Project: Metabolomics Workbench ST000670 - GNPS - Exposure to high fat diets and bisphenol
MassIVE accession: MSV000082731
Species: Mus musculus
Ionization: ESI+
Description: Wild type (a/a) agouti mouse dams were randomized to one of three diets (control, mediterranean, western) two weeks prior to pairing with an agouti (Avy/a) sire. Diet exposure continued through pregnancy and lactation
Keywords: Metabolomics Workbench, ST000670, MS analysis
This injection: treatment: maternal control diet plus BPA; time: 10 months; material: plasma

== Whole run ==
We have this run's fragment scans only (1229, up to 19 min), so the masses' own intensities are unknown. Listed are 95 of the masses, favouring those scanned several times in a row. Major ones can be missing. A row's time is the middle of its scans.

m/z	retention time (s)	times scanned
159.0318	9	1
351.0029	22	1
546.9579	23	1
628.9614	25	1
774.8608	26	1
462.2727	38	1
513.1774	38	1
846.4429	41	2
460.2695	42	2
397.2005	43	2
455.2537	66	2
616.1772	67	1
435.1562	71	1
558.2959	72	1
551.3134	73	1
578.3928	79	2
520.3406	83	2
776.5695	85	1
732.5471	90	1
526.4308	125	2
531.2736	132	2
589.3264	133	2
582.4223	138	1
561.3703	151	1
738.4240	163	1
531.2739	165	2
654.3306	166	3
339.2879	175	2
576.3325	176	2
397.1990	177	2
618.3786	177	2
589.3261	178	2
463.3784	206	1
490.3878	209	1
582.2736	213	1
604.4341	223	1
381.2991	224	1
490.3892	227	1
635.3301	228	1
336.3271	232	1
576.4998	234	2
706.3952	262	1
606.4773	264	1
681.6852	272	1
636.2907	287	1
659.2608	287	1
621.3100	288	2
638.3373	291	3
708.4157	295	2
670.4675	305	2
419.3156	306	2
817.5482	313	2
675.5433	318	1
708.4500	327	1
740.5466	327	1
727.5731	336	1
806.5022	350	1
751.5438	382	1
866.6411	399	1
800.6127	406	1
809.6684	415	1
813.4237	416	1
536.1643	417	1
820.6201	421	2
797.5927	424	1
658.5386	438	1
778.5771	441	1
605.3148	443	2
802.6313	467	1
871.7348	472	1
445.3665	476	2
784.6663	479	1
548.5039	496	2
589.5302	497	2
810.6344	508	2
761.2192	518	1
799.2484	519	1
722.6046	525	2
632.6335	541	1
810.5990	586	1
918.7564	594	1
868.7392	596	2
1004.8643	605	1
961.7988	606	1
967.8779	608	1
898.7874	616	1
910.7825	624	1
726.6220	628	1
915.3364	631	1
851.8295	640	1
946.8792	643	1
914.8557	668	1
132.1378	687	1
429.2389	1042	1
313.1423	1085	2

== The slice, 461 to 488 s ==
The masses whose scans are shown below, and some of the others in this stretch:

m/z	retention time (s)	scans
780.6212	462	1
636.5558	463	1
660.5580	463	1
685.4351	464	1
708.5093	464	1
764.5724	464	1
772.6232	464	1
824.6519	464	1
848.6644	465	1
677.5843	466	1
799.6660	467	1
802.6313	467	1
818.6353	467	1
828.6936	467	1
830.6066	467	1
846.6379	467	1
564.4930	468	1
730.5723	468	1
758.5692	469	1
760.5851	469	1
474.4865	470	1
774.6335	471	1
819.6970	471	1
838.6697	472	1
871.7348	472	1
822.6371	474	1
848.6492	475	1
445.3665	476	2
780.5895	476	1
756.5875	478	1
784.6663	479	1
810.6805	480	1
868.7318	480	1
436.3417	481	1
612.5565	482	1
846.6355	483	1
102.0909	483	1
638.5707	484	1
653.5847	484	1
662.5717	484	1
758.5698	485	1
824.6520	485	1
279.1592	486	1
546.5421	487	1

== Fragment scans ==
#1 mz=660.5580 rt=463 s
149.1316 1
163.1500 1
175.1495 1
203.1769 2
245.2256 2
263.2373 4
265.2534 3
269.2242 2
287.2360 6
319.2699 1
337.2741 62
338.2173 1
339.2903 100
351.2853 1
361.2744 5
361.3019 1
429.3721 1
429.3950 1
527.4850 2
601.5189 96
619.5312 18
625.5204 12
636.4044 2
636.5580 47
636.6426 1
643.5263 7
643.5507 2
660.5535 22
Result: Composition C41H74NO5+; not identified further. Confidence 1.00. Class: Glycerolipids.
Annotated peaks:
- 287.2360 C20H31O+
- 337.2741 C21H37O3+
- 339.2903 C21H39O3+
- 361.2744 C23H37O3+
- 601.5189 C39H69O4+
- 619.5312 C39H71O5+
- 625.5204 C41H69O4+
- 643.5263 C41H71O5+
- 660.5535 C41H74NO5+ precursor

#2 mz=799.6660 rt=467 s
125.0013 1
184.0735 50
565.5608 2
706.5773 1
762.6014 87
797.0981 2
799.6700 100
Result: SM 41:2;O2, C46H91N2O6P, [M+H]+; sphingomyelin by its class-specific fragments. Only the total of carbons and double bonds is known.
Annotated peaks:
- 184.0735 C5H15NO4P+
- 799.6700 C46H92N2O6P+ precursor

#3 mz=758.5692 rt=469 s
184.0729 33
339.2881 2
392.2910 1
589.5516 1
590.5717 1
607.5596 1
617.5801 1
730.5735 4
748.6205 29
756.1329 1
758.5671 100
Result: Lipid: PC 34:2 (C42H80NO8P, [M+H]+).
Annotated peaks:
- 184.0729 C5H15NO4P+
- 339.2881 C21H39O3+
- 589.5516 C39H73O3+
- 730.5735 C41H81NO7P+
- 758.5671 C42H81NO8P+ precursor

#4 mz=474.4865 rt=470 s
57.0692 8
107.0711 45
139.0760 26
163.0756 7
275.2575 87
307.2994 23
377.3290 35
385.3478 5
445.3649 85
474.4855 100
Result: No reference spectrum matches. No formula scored well. Small ions: 139.0760 C8H11O2+, 107.0711 C4H11O3+, 57.0692 C4H9+.

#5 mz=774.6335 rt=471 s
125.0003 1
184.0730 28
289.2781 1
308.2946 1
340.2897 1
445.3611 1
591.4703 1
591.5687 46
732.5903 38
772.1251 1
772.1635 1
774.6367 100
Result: [M+H]+ of PC O-36:1, C44H88NO7P (rule-based lipid annotation).
Annotated peaks:
- 184.0730 C5H15NO4P+
- 591.5687 C39H75O3+
- 732.5903 C41H83NO7P+
- 774.6367 C44H89NO7P+ precursor

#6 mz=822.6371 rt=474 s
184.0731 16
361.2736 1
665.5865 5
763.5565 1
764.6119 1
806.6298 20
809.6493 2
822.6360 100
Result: Tentative composition C48H89NO7P+.

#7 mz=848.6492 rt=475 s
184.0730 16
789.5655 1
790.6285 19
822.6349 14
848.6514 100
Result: Tentative composition C50H91NO7P+. This scan alone may not settle the call. Confidence 0.66.
Annotated peaks:
- 184.0730 C5H15NO4P+
- 822.6349 C48H89NO7P+
- 848.6514 C50H91NO7P+ precursor

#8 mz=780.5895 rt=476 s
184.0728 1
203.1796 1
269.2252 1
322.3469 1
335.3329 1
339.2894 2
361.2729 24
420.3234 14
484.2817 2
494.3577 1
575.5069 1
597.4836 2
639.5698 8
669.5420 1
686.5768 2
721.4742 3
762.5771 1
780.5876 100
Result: Likely formula C45H82NO7P ([M+H]+, ion C45H83NO7P+). Confidence 1.00.
Annotated peaks:
- 203.1796 C15H23+
- 322.3469 C22H44N+
- 339.2894 C21H39O3+
- 361.2729 C23H37O3+
- 484.2817 C25H43NO6P+
- 597.4836 C32H70O7P+
- 639.5698 C43H75O3+
- 780.5876 C45H83NO7P+ precursor

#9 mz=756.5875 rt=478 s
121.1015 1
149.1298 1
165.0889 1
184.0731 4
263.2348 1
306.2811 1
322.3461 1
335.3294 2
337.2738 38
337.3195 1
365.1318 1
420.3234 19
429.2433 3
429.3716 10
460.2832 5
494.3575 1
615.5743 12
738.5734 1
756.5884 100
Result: Composition C43H83NO7P+; not identified further. Confidence 1.00. Class: Glycerophospholipids.
Annotated peaks:
- 184.0731 C5H15NO4P+
- 335.3294 C23H43O+
- 337.2738 C21H37O3+
- 420.3234 C22H47NO4P+
- 429.3716 C29H49O2+
- 460.2832 C23H43NO6P+
- 615.5743 C41H75O3+
- 756.5884 C43H83NO7P+ precursor

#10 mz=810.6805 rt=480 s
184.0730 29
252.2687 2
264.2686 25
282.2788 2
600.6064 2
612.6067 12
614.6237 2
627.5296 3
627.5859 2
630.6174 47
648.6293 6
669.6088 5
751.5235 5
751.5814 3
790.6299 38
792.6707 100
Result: A weak lead: HexCer 42:2;O2, C48H91NO8, [M+H]+. Confidence 0.54.
Annotated peaks:
- 264.2686 C18H34N+
- 612.6067 C42H78NO+
- 630.6174 C42H80NO2+
- 648.6293 C42H82NO3+
- 792.6707 C48H90NO7+

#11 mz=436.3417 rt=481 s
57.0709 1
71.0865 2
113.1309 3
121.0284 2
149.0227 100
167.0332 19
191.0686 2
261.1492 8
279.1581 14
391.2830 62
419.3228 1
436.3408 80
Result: Likely formula C26H42O4 ([M+NH4]+, ion C26H46NO4+). Confidence 0.94. Class: Benzene and substituted derivatives.
Annotated peaks:
- 149.0227 C8H5O3+
- 167.0332 C8H7O4+
- 279.1581 C16H23O4+
- 391.2830 C24H39O4+
- 436.3408 C26H46NO4+ precursor

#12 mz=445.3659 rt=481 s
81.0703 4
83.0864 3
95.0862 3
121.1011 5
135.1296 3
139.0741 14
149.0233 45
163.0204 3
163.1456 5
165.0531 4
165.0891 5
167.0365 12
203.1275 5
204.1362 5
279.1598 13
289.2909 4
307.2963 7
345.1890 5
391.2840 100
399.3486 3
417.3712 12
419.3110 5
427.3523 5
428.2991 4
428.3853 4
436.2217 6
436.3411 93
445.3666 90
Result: Tentative composition C29H49O3+. This scan alone may not settle the call. Some main peaks are unassigned, so the spectrum may be mixed.

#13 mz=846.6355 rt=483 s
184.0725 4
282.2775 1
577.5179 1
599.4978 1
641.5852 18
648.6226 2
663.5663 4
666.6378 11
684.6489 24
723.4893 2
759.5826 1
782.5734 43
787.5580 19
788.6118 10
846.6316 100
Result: Tentative composition C48H90NNaO7P+.

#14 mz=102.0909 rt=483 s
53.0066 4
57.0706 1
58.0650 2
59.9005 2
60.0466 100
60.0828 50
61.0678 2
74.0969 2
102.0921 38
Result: Tentative composition C5H12NO+.

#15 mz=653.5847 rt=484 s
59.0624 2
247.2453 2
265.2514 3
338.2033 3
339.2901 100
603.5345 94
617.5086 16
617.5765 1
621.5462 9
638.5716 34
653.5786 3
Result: Likely formula C39H73NO5 ([M+NH4]+, ion C39H77N2O5+).

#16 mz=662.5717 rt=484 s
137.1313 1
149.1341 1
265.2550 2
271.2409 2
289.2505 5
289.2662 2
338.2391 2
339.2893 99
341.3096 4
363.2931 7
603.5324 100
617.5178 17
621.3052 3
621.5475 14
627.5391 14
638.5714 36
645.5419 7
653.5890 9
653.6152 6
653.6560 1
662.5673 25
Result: Tentative composition C41H76NO5+.
Annotated peaks:
- 339.2893 C21H39O3+
- 603.5324 C39H71O4+
- 621.5475 C39H73O5+
- 645.5419 C41H73O5+
- 662.5673 C41H76NO5+ precursor

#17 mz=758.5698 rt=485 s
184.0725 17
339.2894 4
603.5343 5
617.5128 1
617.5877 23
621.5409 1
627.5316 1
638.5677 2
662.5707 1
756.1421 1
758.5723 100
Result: [M+H]+ of PC 34:2, C42H80NO8P (rule-based lipid annotation). Only the total of carbons and double bonds is known.
Annotated peaks:
- 184.0725 C5H15NO4P+
- 339.2894 C21H39O3+
- 603.5343 C39H71O4+
- 617.5877 C41H77O3+
- 627.5316 C41H71O4+
- 638.5677 C39H76NO5+
- 662.5707 C41H76NO5+
- 758.5723 C42H81NO8P+ precursor

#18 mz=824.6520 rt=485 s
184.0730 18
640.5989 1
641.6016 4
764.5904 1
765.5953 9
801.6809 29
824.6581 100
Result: ether phosphatidylcholine; PC O-40:4; C48H90NO7P; [M+H]+. Sum composition; the individual chains are not resolved.
Annotated peaks:
- 184.0730 C5H15NO4P+
- 824.6581 C48H91NO7P+ precursor

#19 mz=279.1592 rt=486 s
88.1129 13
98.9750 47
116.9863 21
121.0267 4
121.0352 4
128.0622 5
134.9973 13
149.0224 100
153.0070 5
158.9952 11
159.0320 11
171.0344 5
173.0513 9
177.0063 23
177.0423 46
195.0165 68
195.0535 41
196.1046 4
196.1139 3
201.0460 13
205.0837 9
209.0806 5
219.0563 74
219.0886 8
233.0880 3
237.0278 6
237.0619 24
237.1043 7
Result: Likely formula C16H22O4 ([M+H]+, ion C16H23O4+). Some main peaks are unassigned, so the spectrum may be mixed.

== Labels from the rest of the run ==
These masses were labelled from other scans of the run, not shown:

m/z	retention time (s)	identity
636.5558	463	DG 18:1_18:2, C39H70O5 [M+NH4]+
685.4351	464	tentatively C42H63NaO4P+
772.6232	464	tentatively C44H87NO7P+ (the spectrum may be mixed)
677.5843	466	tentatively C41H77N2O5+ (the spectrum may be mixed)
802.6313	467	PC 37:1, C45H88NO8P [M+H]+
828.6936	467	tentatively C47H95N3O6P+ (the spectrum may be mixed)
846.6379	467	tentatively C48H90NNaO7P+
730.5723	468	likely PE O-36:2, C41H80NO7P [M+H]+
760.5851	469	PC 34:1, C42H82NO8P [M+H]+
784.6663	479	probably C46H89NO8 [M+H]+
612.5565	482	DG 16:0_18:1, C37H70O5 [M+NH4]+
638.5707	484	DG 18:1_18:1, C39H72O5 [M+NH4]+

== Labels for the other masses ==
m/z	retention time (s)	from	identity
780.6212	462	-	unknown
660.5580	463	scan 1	C41H74NO5+
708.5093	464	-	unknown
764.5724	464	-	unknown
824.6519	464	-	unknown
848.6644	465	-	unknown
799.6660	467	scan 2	SM 41:2;O2, C46H91N2O6P [M+H]+
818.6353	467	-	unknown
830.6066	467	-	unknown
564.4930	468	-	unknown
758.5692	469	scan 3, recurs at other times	PC 34:2, C42H80NO8P [M+H]+ (perhaps background, or a peak's tail)
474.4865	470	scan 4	unknown
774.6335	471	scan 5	PC O-36:1, C44H88NO7P [M+H]+
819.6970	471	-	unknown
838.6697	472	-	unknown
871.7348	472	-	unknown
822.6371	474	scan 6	tentatively C48H89NO7P+
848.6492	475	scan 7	tentatively C50H91NO7P+
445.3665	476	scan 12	tentatively C29H49O3+ (the spectrum may be mixed)
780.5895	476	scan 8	probably C45H82NO7P [M+H]+
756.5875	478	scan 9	C43H83NO7P+
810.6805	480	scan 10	tentatively HexCer 42:2;O2, C48H91NO8 [M+H]+
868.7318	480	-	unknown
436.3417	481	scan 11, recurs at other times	probably C26H42O4 [M+NH4]+ (perhaps background, or a peak's tail)
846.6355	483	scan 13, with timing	probably [M+Na]+ of the molecule that gives 824.6520 (PC O-40:4)
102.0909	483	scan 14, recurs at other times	tentatively C5H12NO+ (perhaps background, or a peak's tail)
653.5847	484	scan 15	probably C39H73NO5 [M+NH4]+
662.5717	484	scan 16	tentatively C41H76NO5+
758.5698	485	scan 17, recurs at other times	PC 34:2, C42H80NO8P [M+H]+ (perhaps background, or a peak's tail)
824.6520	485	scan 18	PC O-40:4, C48H90NO7P [M+H]+
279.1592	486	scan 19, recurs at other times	probably C16H22O4 [M+H]+ (the spectrum may be mixed) (perhaps background, or a peak's tail)
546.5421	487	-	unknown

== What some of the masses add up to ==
- At 485 s, 2 masses probably come from one molecule, PC O-40:4 (C48H90NO7P): 824.6520 [M+H]+ and 846.6355 [M+Na]+.